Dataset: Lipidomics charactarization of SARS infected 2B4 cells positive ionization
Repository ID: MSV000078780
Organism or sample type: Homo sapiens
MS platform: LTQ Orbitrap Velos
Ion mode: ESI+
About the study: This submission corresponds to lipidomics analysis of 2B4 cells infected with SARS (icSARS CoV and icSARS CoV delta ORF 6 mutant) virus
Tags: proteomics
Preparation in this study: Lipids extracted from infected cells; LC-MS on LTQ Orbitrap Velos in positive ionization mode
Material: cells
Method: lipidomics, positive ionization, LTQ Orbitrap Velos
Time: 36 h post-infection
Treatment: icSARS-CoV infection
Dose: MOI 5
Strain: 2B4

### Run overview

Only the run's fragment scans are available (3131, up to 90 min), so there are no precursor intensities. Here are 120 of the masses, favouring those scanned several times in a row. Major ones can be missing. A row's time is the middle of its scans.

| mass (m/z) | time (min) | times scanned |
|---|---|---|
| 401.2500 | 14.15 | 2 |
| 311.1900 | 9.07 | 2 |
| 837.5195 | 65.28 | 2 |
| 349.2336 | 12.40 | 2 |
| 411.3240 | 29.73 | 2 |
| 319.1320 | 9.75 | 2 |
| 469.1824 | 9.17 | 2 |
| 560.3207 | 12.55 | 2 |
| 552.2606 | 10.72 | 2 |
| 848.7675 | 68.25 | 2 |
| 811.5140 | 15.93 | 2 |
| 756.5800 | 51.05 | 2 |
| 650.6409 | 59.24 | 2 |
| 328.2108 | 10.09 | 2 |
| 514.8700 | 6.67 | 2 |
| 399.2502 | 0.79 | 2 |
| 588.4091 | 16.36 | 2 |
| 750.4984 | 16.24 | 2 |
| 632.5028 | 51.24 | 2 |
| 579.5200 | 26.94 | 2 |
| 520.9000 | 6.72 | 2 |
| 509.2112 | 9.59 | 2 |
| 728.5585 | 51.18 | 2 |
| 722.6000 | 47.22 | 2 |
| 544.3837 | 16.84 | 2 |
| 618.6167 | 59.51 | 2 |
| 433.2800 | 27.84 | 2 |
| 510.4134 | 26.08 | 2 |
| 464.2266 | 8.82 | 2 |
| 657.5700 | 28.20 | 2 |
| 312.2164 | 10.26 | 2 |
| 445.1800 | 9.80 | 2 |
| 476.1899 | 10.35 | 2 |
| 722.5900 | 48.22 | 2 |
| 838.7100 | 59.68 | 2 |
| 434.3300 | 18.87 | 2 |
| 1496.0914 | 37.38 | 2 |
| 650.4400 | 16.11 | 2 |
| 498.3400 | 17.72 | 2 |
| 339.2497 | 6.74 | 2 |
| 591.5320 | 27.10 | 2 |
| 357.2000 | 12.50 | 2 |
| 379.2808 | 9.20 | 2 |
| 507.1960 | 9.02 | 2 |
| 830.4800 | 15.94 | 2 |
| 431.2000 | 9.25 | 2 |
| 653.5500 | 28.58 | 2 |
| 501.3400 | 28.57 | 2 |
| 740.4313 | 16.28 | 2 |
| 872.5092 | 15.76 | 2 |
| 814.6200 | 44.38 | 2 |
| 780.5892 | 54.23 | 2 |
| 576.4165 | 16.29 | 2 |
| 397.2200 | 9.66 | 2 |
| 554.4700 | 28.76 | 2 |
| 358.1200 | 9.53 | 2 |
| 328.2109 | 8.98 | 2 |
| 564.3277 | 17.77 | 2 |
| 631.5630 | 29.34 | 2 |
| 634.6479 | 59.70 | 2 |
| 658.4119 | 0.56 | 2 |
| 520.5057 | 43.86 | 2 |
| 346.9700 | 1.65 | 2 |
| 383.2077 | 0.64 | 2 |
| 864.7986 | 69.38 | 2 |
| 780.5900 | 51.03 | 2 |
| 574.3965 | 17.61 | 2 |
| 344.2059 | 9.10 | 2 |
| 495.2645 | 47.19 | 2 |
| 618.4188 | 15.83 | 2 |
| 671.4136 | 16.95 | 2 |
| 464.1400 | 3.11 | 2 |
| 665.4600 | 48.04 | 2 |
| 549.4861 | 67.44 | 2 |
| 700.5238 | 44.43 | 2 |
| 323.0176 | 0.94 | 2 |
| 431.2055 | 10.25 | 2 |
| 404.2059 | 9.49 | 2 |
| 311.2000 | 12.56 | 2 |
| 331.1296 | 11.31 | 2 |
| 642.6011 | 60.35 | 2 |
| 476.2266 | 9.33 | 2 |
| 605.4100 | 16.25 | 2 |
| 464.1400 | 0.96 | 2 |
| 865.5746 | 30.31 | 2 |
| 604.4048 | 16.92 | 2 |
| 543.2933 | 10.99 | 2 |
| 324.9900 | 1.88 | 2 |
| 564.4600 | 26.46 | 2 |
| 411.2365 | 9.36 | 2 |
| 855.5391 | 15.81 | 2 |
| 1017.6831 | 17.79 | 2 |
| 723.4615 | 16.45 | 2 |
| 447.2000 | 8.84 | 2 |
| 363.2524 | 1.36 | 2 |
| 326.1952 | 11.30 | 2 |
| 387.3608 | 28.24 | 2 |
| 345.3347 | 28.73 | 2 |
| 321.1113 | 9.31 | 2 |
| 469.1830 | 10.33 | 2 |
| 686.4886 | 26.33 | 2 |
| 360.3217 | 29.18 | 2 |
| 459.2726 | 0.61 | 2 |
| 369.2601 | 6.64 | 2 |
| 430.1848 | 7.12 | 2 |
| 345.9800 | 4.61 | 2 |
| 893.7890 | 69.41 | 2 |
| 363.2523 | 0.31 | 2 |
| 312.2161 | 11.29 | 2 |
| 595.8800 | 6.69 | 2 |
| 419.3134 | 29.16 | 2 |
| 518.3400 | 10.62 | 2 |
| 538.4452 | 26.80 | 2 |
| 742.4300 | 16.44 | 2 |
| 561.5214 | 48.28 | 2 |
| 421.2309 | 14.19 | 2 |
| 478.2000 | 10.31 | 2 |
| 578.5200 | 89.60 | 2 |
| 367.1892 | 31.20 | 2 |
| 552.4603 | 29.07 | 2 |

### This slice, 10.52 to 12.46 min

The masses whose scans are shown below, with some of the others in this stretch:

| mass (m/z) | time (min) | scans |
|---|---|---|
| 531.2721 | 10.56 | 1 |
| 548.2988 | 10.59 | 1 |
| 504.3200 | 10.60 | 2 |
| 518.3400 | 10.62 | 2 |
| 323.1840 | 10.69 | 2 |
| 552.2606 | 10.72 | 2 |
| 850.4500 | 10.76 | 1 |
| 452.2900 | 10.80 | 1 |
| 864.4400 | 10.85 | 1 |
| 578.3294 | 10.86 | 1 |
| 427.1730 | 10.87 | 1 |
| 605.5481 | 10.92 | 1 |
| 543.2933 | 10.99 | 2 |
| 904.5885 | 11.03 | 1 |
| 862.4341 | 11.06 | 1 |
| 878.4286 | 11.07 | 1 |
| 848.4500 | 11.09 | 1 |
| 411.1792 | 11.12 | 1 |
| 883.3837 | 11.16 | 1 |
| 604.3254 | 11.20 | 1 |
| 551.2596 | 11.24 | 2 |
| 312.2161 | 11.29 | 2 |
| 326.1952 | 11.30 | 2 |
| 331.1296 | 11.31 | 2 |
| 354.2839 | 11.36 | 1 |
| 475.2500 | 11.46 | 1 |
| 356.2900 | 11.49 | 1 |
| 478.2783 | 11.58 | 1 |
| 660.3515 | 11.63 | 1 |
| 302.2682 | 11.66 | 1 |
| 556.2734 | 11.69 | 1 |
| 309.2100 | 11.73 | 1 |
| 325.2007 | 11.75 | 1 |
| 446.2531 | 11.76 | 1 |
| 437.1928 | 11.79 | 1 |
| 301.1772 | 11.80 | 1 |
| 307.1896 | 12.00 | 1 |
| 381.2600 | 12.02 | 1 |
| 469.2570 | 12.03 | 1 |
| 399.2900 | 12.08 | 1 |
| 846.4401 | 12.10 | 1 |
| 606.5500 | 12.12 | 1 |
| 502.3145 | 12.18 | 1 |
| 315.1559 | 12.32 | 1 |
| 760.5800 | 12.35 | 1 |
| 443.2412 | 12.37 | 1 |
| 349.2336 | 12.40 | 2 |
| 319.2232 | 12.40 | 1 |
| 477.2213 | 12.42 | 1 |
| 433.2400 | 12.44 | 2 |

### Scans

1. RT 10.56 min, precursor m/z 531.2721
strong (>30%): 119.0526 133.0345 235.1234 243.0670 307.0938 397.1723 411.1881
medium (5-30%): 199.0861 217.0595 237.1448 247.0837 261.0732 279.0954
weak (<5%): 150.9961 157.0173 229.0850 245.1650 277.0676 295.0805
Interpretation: Ranked ion formulas (unconfirmed): C25H43N2O8S+ 0.13. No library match.

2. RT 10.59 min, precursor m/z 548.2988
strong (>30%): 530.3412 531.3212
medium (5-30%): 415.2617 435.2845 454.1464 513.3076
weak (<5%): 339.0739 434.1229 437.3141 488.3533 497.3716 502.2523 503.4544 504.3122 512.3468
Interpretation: Ion formula probably C33H42NO6+. This scan alone may not settle the call. Much of the strong signal is not assigned to this ion.

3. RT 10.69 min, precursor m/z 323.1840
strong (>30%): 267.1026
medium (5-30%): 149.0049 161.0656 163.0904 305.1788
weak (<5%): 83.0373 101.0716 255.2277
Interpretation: Ion formula probably C18H27O5+. This scan alone may not settle the call. Much of the strong signal is not assigned to this ion.

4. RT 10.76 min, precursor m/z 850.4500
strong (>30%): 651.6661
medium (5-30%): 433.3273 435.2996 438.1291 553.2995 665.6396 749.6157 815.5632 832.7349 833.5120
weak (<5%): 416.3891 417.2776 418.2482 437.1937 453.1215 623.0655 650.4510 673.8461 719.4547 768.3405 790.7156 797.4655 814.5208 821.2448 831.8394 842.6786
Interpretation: Ion formula probably C42H69NNaO15+. This scan alone may not settle the call. Much of the strong signal is not assigned to this ion.

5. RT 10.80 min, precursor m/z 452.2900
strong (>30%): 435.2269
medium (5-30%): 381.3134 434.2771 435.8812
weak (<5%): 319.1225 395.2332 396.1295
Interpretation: Ion formula probably C27H38N3O3+. This scan alone may not settle the call. Much of the strong signal is not assigned to this ion.

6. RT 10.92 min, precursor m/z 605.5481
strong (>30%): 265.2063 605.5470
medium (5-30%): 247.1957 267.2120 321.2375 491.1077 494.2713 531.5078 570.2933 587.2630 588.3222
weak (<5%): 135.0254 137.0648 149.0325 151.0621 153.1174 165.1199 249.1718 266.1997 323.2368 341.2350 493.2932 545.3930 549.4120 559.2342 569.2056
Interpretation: Composition C39H73O4+; not identified further. This scan alone may not settle the call.

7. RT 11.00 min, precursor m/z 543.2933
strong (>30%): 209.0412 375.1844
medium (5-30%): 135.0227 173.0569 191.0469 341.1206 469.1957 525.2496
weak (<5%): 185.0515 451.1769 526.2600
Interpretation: Ion formula probably C31H43O8+. This scan alone may not settle the call. Much of the strong signal is not assigned to this ion.

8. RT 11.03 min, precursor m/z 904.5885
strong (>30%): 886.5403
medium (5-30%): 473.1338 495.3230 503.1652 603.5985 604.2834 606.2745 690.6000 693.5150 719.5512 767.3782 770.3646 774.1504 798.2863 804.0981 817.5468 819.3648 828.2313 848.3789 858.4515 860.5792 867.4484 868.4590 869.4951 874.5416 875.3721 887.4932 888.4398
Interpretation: Ion formula probably C47H87NO13P+. Much of the strong signal is not assigned to this ion.

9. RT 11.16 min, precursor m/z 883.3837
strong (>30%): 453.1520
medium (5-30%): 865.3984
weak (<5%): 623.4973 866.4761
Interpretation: Ion formula probably C48H49F2N10O5+. This scan alone may not settle the call.
Possible structures for C48H48F2N10O5 [M+H]+ (probability): Orforglipron, Cc1cc(-n2nc3c(c2-n2ccn(-c4ccc5c(cnn5C)c4F)c2=O)C(C)N(C(=O)c2cc4cc(C5CCOC(C)(C)C5)ccc4n2C2(c4noc(=O)[nH]4)CC2C)CC3)cc(C)c1F 0.14; not listed 0.86

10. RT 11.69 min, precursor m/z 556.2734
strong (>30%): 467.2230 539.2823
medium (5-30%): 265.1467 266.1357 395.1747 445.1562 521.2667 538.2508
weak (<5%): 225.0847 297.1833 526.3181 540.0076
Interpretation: Ion formula probably C27H42NO11+. This scan alone may not settle the call. Much of the strong signal is not assigned to this ion.

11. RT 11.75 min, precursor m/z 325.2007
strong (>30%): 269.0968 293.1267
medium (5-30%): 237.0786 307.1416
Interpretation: Ion formula probably C18H29O5+. This scan alone may not settle the call. Much of the strong signal is not assigned to this ion.

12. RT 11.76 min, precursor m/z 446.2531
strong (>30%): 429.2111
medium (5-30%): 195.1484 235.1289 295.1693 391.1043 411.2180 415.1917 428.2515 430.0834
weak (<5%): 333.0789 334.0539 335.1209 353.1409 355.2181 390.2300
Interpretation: Ion formula probably C25H36NO6+. This scan alone may not settle the call.

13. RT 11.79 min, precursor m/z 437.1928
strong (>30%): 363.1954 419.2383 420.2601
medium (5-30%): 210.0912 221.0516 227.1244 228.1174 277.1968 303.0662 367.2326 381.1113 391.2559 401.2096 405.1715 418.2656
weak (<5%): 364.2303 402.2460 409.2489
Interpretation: Ion formula probably C24H30NaO6+. This scan alone may not settle the call. Much of the strong signal is not assigned to this ion.

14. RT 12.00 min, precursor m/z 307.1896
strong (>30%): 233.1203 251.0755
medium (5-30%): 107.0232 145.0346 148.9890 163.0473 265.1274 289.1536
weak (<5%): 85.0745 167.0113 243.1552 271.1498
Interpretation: Composition C18H27O4+; not identified further. This scan alone may not settle the call. Much of the strong signal is not assigned to this ion.

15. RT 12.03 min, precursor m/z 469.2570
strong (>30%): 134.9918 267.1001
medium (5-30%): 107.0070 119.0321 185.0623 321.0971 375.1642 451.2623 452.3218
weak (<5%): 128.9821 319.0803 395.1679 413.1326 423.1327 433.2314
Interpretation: Ion formula probably C28H37O6+.
Peak assignments: m/z 134.9918 C3H3O6+; m/z 267.1001 C17H15O3+

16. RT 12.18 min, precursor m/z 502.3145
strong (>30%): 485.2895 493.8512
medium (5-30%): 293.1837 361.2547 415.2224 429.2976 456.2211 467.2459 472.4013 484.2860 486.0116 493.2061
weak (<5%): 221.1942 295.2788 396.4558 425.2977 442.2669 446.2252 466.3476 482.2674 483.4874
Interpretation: Ion formula probably C29H44NO6+.

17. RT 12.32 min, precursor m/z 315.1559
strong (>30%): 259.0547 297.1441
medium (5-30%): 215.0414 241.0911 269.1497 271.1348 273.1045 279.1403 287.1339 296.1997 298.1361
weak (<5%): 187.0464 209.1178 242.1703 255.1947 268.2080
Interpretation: Ion formula probably C17H24NaO4+. This ion alone may not settle the call. Much of the strong signal is not assigned to this ion.

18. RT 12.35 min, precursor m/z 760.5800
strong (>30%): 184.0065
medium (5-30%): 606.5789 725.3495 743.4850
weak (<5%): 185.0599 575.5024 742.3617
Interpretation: Tentatively the lipid PC 34:1 (C42H83NO8P, [M]+). This scan alone may not settle the call.
Peak assignments: m/z 185.0599 C12H9O2+; m/z 606.5789 C39H76NO3+ loss of C3H7O5P

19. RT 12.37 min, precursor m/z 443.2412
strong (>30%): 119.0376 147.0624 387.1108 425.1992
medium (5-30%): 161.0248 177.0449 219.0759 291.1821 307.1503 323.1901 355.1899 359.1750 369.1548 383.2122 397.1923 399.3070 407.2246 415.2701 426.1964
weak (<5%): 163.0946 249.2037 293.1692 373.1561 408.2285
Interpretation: Ion formula probably C26H35O6+. This scan alone may not settle the call. Much of the strong signal is not assigned to this ion.

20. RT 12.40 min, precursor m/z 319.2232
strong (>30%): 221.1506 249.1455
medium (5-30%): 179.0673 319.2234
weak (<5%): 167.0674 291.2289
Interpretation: Ion C18H32NaO3+, likely [M+Na]+ of C18H32O3; structure open. This scan alone may not settle the call.
Peak assignments: m/z 179.0673 C8H12NaO3+ loss of C10H20; m/z 221.1506 C12H22NaO2+ loss of C6H10O; m/z 249.1455 C13H22NaO3+ loss of C5H10; m/z 291.2289 C17H32NaO2+ loss of CO; m/z 319.2234 precursor

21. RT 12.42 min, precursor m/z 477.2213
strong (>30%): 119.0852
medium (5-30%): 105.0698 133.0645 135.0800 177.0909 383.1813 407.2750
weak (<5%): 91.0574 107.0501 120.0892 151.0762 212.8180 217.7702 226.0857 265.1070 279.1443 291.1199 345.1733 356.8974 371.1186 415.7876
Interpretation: Low-mass fragments fit 119.0852 C9H11+, 105.0698 C8H9+. No formula scored well. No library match.

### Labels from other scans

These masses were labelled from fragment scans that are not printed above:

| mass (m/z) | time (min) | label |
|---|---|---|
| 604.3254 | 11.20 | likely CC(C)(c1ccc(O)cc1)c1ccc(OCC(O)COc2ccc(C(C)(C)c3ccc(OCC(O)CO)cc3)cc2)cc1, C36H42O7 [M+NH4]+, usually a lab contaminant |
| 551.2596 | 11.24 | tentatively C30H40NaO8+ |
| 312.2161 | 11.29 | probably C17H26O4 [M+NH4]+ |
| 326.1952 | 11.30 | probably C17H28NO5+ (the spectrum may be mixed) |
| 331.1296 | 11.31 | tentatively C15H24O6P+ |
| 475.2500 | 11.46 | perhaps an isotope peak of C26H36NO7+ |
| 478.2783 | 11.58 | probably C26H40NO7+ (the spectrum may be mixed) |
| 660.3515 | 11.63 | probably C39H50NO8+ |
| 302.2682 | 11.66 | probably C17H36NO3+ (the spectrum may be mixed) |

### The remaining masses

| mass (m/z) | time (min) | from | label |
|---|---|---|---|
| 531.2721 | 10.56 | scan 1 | unassigned |
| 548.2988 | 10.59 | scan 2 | tentatively C33H42NO6+ (the spectrum may be mixed) |
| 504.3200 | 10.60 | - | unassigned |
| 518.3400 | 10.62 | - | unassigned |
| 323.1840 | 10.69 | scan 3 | tentatively C18H27O5+ (the spectrum may be mixed) |
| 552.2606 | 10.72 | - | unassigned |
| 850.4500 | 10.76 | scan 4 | tentatively C42H69NNaO15+ (the spectrum may be mixed) |
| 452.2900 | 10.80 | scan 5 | tentatively C27H38N3O3+ (the spectrum may be mixed) |
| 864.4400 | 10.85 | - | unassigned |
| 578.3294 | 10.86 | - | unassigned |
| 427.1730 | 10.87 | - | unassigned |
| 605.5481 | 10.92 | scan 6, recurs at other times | probably C39H73O4+ (perhaps background, or a peak's tail) |
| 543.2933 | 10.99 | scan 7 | tentatively C31H43O8+ (the spectrum may be mixed) |
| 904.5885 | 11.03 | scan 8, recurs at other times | tentatively C47H87NO13P+ (the spectrum may be mixed) (perhaps background, or a peak's tail) |
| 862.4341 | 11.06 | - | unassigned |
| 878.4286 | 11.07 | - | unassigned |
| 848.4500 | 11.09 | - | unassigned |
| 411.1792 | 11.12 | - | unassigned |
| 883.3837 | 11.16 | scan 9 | tentatively C48H49F2N10O5+ |
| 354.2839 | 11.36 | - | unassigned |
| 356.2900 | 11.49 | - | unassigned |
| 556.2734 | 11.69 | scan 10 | tentatively C27H42NO11+ (the spectrum may be mixed) |
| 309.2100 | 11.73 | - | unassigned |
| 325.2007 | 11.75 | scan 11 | tentatively C18H29O5+ (the spectrum may be mixed) |
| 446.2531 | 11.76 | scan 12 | tentatively C25H36NO6+ |
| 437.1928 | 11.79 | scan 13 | tentatively C24H30NaO6+ (the spectrum may be mixed) |
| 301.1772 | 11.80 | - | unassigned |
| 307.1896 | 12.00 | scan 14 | probably C18H27O4+ (the spectrum may be mixed) |
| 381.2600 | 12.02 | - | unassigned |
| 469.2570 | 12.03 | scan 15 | tentatively C28H37O6+ |
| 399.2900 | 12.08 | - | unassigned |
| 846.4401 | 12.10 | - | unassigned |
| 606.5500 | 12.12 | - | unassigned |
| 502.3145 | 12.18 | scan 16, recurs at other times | tentatively C29H44NO6+ (perhaps background, or a peak's tail) |
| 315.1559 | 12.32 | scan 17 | tentatively C17H24NaO4+ (the spectrum may be mixed) |
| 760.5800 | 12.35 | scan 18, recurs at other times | tentatively PC 34:1, C42H83NO8P [M]+ (perhaps background, or a peak's tail) |
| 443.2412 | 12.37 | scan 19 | tentatively C26H35O6+ (the spectrum may be mixed) |
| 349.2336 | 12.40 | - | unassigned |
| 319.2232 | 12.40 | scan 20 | probably C18H32O3 [M+Na]+ |
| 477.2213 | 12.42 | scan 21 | unassigned |
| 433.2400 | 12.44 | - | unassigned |